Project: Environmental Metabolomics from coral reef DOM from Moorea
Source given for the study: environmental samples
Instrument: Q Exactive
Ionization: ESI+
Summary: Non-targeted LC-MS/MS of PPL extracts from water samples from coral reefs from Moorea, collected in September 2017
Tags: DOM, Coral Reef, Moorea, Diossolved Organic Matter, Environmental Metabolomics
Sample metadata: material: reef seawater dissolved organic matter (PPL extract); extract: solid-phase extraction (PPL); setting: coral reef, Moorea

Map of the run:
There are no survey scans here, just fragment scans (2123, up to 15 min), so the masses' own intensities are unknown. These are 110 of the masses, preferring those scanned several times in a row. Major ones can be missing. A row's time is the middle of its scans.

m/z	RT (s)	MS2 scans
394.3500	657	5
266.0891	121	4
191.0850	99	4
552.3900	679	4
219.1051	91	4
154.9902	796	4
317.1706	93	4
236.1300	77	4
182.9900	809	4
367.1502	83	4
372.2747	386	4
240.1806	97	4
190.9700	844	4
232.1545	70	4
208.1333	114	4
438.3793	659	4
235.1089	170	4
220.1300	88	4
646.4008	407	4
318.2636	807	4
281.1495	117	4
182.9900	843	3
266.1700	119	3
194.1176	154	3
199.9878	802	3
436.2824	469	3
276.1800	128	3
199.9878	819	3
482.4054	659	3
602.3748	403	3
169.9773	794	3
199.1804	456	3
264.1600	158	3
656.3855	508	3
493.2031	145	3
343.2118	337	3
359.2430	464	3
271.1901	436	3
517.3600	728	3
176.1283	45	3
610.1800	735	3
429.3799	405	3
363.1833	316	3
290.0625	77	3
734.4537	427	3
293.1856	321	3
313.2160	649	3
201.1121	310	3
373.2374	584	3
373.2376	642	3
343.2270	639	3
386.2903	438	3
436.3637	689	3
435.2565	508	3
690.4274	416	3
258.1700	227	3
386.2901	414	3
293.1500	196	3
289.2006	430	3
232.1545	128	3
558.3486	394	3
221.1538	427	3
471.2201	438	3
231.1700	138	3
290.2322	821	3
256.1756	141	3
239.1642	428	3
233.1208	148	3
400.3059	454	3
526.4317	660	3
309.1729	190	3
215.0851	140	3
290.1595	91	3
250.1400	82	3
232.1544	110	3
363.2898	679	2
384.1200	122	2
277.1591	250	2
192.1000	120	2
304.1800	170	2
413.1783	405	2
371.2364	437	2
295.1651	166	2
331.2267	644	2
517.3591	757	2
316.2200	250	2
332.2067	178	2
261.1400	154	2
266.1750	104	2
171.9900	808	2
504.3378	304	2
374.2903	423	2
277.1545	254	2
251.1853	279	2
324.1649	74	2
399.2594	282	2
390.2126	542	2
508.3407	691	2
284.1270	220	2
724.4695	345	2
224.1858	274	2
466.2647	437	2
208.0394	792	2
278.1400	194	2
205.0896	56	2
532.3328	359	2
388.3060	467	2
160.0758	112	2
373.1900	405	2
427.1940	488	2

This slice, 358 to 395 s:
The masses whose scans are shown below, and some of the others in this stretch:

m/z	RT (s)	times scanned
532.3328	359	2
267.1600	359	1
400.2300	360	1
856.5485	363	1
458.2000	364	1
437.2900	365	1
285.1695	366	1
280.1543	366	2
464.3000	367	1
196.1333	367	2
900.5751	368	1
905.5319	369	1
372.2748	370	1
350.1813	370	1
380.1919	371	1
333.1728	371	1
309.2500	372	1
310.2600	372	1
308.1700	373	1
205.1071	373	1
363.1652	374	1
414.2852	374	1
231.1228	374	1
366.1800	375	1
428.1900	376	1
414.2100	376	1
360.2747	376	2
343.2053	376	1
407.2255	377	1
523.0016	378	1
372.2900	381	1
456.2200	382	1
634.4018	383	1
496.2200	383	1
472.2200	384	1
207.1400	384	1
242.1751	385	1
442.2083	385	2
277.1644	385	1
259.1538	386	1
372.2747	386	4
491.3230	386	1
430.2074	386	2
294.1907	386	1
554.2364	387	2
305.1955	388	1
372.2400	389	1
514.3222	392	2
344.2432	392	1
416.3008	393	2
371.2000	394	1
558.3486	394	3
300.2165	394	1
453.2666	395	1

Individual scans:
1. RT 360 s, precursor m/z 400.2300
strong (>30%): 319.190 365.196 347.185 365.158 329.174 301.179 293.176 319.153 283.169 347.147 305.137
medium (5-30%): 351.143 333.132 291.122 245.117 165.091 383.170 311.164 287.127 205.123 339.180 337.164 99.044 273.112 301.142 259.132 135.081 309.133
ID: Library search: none. Formula: undetermined. Low-mass fragments fit 135.081 C9H11O+, 99.044 C5H7O2+.

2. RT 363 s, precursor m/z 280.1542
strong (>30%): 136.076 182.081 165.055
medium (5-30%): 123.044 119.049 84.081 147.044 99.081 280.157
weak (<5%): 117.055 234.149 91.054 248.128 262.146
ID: Level 2: C15H21NO4 | [M+H]+ | CCCCCC(=O)NC(Cc1ccc(O)cc1)C(=O)O Stereochemistry is not determined.
Annotated peaks: 280.157 C15H22NO4+ precursor; 234.149 C14H20NO2+ loss of CH2O2; 182.081 C9H12NO3+ loss of C6H10O; 165.055 C9H9O3+; 147.044 C9H7O2+; 136.076 C8H10NO+ tyrosine immonium; 123.044 C7H7O2+; 119.049 C8H7O+; 99.081 C6H11O+; 91.054 C7H7+ benzyl/tropylium

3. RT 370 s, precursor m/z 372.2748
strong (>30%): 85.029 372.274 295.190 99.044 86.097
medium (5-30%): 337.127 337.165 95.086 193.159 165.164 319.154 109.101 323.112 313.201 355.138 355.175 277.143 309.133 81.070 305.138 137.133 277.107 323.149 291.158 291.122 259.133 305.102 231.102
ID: A weak lead: CAR 13:1;O, C20H37NO5, [M+H]+.
Annotated peaks: 372.274 C20H38NO5+ precursor; 313.201 C17H29O5+ loss of C3H9N; 295.190 C17H27O4+; 193.159 C13H21O+; 165.164 C12H21+; 137.133 C10H17+; 109.101 C8H13+; 99.044 C5H7O2+; 95.086 C7H11+; 86.097 C5H12N+; 85.029 C4H5O2+; 81.070 C6H9+

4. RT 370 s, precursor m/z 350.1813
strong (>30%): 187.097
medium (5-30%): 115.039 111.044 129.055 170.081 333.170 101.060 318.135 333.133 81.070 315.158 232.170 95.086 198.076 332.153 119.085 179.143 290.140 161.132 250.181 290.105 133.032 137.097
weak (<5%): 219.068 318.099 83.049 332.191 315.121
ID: Best ion formula, uncertain: C15H28NO8+. Another ion of the same compound would help confirm this.
Annotated peaks: 187.097 C9H15O4+; 179.143 C12H19O+; 170.081 C8H12NO3+; 161.132 C12H17+; 137.097 C9H13O+; 129.055 C6H9O3+; 119.085 C9H11+; 115.039 C5H7O3+; 111.044 C6H7O2+; 101.060 C5H9O2+; 95.086 C7H11+; 83.049 C5H7O+; 81.070 C6H9+

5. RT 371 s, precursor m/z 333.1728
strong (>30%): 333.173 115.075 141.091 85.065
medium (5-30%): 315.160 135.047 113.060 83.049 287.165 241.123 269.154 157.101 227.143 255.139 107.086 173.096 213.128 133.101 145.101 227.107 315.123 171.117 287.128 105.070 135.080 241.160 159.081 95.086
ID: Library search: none. Formula: undetermined. Low-mass fragments fit 171.117 C13H15+, 157.101 C12H13+, 145.101 C11H13+, 141.091 C8H13O2+, 135.080 C9H11O+, 133.101 C10H13+, 115.075 C6H11O2+, 113.060 C6H9O2+, 107.086 C8H11+, 105.070 C8H9+, 95.086 C7H11+, 85.065 C5H9O+, 83.049 C5H7O+.

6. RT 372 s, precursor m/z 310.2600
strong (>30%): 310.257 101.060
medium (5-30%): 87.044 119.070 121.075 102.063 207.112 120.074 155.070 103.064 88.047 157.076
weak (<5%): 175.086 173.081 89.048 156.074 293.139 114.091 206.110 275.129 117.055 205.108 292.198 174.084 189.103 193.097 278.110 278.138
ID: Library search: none. Formula: undetermined. Low-mass fragments fit 101.060 C5H9O2+, 87.044 C4H7O2+.

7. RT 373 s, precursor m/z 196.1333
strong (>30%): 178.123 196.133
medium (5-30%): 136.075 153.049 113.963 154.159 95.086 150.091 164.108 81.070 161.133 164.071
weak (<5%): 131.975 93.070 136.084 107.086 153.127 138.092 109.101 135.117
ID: Composition C11H18NO2+; not identified further.
Annotated peaks: 196.133 C11H18NO2+ precursor; 178.123 C11H16NO+ loss of H2O; 164.108 C10H14NO+ loss of CH4O; 150.091 C9H12NO+ loss of C2H6O; 136.075 C8H10NO+ loss of C3H8O; 95.086 C7H11+; 93.070 C7H9+; 81.070 C6H9+

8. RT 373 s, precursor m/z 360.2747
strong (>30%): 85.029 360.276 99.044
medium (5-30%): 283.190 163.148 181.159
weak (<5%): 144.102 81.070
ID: Lipid: CAR 12:0;O (C19H37NO5, [M+H]+). Only the carbons, unsaturation and extra oxygens of the chain are known.
Annotated peaks: 360.276 C19H38NO5+ precursor; 283.190 C16H27O4+; 181.159 C12H21O+; 163.148 C12H19+; 99.044 C5H7O2+; 85.029 C4H5O2+

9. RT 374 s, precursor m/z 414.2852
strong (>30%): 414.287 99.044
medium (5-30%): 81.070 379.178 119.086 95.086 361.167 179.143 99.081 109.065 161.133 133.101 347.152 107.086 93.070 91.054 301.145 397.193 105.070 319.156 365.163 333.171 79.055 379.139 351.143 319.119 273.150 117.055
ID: Best ion formula, uncertain: C22H40NO6+.
Annotated peaks: 414.287 C22H40NO6+ precursor; 179.143 C12H19O+; 161.133 C12H17+; 133.101 C10H13+; 119.086 C9H11+; 117.055 C5H9O3+; 109.065 C7H9O+; 107.086 C8H11+; 105.070 C8H9+; 99.081 C6H11O+; 99.044 C5H7O2+; 95.086 C7H11+; 93.070 C7H9+; 91.054 C7H7+; 81.070 C6H9+; 79.055 C6H7+

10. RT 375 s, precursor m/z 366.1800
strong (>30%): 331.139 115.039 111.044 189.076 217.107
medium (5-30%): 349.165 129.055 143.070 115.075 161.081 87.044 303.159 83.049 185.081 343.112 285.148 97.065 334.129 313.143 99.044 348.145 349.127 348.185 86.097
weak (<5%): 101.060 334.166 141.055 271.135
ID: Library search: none. Formula: undetermined. Low-mass fragments fit 143.070 C7H11O3+, 129.055 C6H9O3+, 115.075 C6H11O2+, 115.039 C5H7O3+, 111.044 C6H7O2+, 99.044 C5H7O2+, 97.065 C6H9O+, 87.044 C4H7O2+, 86.097 C5H12N+, 83.049 C5H7O+.

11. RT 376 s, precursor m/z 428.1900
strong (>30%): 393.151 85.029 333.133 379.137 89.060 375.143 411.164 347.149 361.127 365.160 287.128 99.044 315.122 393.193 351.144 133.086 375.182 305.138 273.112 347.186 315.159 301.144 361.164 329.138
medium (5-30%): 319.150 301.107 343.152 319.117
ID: Composition C20H30NO9+; not identified further.
Annotated peaks: 411.164 C20H27O9+ loss of NH3; 379.137 C19H23O8+; 375.143 C20H23O7+ loss of 2 H2O + NH3; 365.160 C19H25O7+ loss of CH5NO2; 361.127 C19H21O7+; 351.144 C18H23O7+ loss of C2H7NO2; 347.149 C19H23O6+; 333.133 C18H21O6+; 329.138 C19H21O5+; 319.117 C17H19O6+; 315.159 C19H23O4+; 315.122 C18H19O5+; 305.138 C17H21O5+; 301.144 C18H21O4+; 301.107 C17H17O5+; 287.128 C17H19O4+; 133.086 C6H13O3+; 99.044 C5H7O2+; 89.060 C4H9O2+; 85.029 C4H5O2+

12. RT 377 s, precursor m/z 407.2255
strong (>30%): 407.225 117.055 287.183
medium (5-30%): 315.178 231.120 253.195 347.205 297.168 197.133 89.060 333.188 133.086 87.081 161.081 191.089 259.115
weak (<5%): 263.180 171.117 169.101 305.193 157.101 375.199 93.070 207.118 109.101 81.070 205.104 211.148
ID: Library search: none. Formula candidates: C23H35O4S+, score 0.78. Top candidate: [M+H]+ of C23H34O4S. If C23H35O4S+: fragments: 375.199 C22H31O3S+, 347.205 C21H31O2S+, 333.188 C20H29O2S+, 315.178 C20H27OS+, 305.193 C19H29OS+, 297.168 C20H25S+, 287.183 C19H27S+, 263.180 C20H23+, 259.115 C16H19OS+, 253.195 C19H25+, 231.120 C15H19S+, 211.148 C16H19+, 205.104 C13H17S+, 197.133 C15H17+, 191.089 C12H15S+, 171.117 C13H15+, 169.101 C13H13+, 161.081 C7H13O4+, 157.101 C12H13+, 117.055 C5H9O3+, 109.101 C8H13+, 93.070 C7H9+, 87.081 C5H11O+, 81.070 C6H9+. Losses from the precursor: C2H4O2 to 347.205.

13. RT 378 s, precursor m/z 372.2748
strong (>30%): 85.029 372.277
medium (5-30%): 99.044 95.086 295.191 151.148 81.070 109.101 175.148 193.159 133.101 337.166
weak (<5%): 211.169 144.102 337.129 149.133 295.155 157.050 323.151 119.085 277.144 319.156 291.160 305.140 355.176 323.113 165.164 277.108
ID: CAR 13:1;O, C20H37NO5, [M+H]+; acylcarnitine by its class-specific fragments.
Annotated peaks: 372.277 C20H38NO5+ precursor; 295.191 C17H27O4+; 211.169 C13H23O2+; 193.159 C13H21O+; 175.148 C13H19+; 151.148 C11H19+; 144.102 C7H14NO2+; 133.101 C10H13+; 109.101 C8H13+; 99.044 C5H7O2+; 95.086 C7H11+; 85.029 C4H5O2+; 81.070 C6H9+

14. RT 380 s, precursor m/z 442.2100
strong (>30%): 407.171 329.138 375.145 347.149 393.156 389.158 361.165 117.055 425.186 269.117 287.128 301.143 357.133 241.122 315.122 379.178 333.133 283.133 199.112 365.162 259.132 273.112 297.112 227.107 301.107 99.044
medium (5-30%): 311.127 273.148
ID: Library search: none. Formula: undetermined. Low-mass fragments fit 117.055 C5H9O3+, 99.044 C5H7O2+.

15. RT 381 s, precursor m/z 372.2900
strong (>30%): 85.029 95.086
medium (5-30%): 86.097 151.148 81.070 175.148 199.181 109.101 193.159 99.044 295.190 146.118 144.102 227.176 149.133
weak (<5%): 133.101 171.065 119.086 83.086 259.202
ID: Best ion formula, uncertain: C24H38NO2+.
Annotated peaks: 193.159 C13H21O+; 175.148 C13H19+; 151.148 C11H19+; 149.133 C11H17+; 146.118 C7H16NO2+; 144.102 C7H14NO2+; 109.101 C8H13+; 99.044 C5H7O2+; 95.086 C7H11+; 86.097 C5H12N+; 85.029 C4H5O2+; 81.070 C6H9+

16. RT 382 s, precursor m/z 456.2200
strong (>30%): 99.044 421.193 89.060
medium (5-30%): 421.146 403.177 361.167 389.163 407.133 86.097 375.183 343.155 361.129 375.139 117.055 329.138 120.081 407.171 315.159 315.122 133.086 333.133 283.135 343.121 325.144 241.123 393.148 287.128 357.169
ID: Composition C22H34NO9+; not identified further.
Annotated peaks: 407.171 C21H27O8+; 403.177 C22H27O7+ loss of 2 H2O + NH3; 361.129 C19H21O7+; 357.169 C21H25O5+; 343.155 C20H23O5+; 329.138 C19H21O5+; 325.144 C20H21O4+; 315.159 C19H23O4+; 241.123 C16H17O2+; 133.086 C6H13O3+; 117.055 C5H9O3+; 99.044 C5H7O2+; 89.060 C4H9O2+

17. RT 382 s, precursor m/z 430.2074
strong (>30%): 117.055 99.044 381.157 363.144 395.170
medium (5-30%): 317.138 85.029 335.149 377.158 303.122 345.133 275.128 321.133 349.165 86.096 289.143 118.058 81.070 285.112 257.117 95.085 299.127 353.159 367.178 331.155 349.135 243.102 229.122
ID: Likely formula C20H28O9 ([M+NH4]+, ion C20H32NO9+).
Annotated peaks: 395.170 C20H27O8+ loss of H2O + NH3; 377.158 C20H25O7+ loss of 2 H2O + NH3; 363.144 C19H23O7+; 353.159 C18H25O7+ loss of C2H7NO2; 349.165 C19H25O6+; 345.133 C19H21O6+; 335.149 C18H23O6+; 331.155 C19H23O5+; 321.133 C17H21O6+; 317.138 C18H21O5+; 303.122 C17H19O5+; 299.127 C18H19O4+; 289.143 C17H21O4+; 285.112 C17H17O4+; 229.122 C15H17O2+; 117.055 C5H9O3+; 99.044 C5H7O2+; 95.085 C7H11+; 85.029 C4H5O2+; 81.070 C6H9+

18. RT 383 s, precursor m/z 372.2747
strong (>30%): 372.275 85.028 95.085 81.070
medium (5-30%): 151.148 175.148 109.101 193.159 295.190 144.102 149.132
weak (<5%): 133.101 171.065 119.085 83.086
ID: acylcarnitine; CAR 13:1;O; C20H37NO5; [M+H]+.
Annotated peaks: 372.275 C20H38NO5+ precursor; 295.190 C17H27O4+; 193.159 C13H21O+; 175.148 C13H19+; 151.148 C11H19+; 149.132 C11H17+; 144.102 C7H14NO2+; 109.101 C8H13+; 95.085 C7H11+; 85.028 C4H5O2+; 81.070 C6H9+

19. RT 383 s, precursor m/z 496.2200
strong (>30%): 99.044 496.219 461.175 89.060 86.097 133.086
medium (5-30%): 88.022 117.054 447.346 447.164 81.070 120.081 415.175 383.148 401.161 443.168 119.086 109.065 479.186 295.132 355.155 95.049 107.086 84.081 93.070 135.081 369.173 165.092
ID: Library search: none. Formula: undetermined. Low-mass fragments fit 165.092 C10H13O2+, 135.081 C9H11O+, 133.086 C6H13O3+, 120.081 C8H10N+, 119.086 C9H11+, 117.054 C5H9O3+, 109.065 C7H9O+, 107.086 C8H11+, 99.044 C5H7O2+, 95.049 C6H7O+, 93.070 C7H9+, 89.060 C4H9O2+, 86.097 C5H12N+, 84.081 C5H10N+, 81.070 C6H9+.

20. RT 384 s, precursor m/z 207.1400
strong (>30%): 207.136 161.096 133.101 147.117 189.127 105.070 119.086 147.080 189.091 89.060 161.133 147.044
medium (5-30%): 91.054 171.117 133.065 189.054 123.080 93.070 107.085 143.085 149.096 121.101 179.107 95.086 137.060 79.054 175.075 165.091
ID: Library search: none. Formula: undetermined. Low-mass fragments fit 165.091 C10H13O2+, 161.133 C12H17+, 137.060 C8H9O2+, 133.101 C10H13+, 121.101 C9H13+, 119.086 C9H11+, 105.070 C8H9+, 95.086 C7H11+, 93.070 C7H9+, 89.060 C4H9O2+.

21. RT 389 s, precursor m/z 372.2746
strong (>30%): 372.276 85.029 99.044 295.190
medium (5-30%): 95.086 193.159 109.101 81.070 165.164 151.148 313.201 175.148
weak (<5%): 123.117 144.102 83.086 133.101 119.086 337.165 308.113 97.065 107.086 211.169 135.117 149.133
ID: Fragments are those of a acylcarnitine. Mass fits CAR 13:1;O, C20H37NO5, as [M+H]+. Only the carbons, unsaturation and extra oxygens of the chain are known.
Annotated peaks: 372.276 C20H38NO5+ precursor; 313.201 C17H29O5+ loss of C3H9N; 295.190 C17H27O4+; 193.159 C13H21O+; 175.148 C13H19+; 165.164 C12H21+; 151.148 C11H19+; 123.117 C9H15+; 109.101 C8H13+; 99.044 C5H7O2+; 95.086 C7H11+; 85.029 C4H5O2+; 81.070 C6H9+

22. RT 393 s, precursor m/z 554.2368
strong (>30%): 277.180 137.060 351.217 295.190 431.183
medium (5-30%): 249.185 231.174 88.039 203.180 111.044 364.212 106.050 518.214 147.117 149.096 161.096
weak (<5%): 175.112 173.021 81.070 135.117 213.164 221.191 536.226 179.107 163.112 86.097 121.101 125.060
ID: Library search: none. Formula candidates: C23H41NO12P+, score 0.74; C28H37NNaO9+, score 0.12. Top candidate: [M+H]+ of C23H40NO12P. If C23H41NO12P+: assigned ions: 518.214 C23H37NO10P+, 431.183 C20H32O8P+, 364.212 C20H30NO5+, 351.217 C20H31O5+, 295.190 C17H27O4+, 277.180 C17H25O3+, 249.185 C16H25O2+, 231.174 C16H23O+, 203.180 C15H23+, 175.112 C12H15O+, 173.021 C3H10O6P+, 161.096 C11H13O+, 149.096 C10H13O+, 147.117 C11H15+, 137.060 C8H9O2+, 111.044 C6H7O2+, 106.050 C3H8NO3+, 88.039 C3H6NO2+, 81.070 C6H9+.

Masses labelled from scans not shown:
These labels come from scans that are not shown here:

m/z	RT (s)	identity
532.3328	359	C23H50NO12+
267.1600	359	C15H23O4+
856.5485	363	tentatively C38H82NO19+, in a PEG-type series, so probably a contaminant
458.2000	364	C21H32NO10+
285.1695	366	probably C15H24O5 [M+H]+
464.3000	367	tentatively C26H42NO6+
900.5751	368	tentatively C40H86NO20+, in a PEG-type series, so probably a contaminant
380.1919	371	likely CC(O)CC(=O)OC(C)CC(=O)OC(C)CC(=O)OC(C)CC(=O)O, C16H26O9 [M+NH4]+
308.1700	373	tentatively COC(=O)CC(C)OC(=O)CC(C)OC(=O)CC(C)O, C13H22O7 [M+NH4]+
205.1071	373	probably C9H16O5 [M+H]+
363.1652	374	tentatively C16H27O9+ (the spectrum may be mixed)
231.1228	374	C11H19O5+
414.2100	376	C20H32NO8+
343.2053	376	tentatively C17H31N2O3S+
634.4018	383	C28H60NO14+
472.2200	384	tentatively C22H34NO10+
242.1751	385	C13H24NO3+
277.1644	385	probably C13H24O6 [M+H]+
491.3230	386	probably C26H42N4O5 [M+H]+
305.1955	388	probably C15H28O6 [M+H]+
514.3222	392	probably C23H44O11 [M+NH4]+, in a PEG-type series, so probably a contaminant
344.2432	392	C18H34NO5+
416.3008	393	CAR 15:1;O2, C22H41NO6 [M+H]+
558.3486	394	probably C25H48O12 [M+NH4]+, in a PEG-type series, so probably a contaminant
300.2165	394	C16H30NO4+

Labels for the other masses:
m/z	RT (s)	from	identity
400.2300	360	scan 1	unknown
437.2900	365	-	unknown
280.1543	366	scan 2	putatively CCCCCC(=O)NC(Cc1ccc(O)cc1)C(=O)O, C15H21NO4 [M+H]+
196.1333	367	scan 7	C11H18NO2+
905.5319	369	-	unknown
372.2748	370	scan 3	tentatively CAR 13:1;O, C20H37NO5 [M+H]+
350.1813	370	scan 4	tentatively C15H28NO8+
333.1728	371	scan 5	unknown
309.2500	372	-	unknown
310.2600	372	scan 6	unknown
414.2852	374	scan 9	tentatively C22H40NO6+
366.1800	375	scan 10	unknown
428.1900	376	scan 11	C20H30NO9+
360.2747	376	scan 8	CAR 12:0;O, C19H37NO5 [M+H]+
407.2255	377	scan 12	unknown
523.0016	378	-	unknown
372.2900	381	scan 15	tentatively C24H38NO2+
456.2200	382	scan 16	C22H34NO9+
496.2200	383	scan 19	unknown
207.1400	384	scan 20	unknown
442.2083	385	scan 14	unknown
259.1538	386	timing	probably [M+H-H2O]+ of the molecule that gives 277.1644 (C13H24O6)
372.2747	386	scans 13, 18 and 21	CAR 13:1;O, C20H37NO5 [M+H]+
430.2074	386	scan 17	probably C20H28O9 [M+NH4]+
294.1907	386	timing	probably [M+NH4]+ of the molecule that gives 277.1644 (C13H24O6)
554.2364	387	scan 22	unknown
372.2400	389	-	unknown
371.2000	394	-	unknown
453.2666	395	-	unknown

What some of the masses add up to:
- At 385 s, 3 masses probably come from one molecule, C13H24O6: 277.1644 [M+H]+, 294.1907 [M+NH4]+ and 259.1538 [M+H-H2O]+.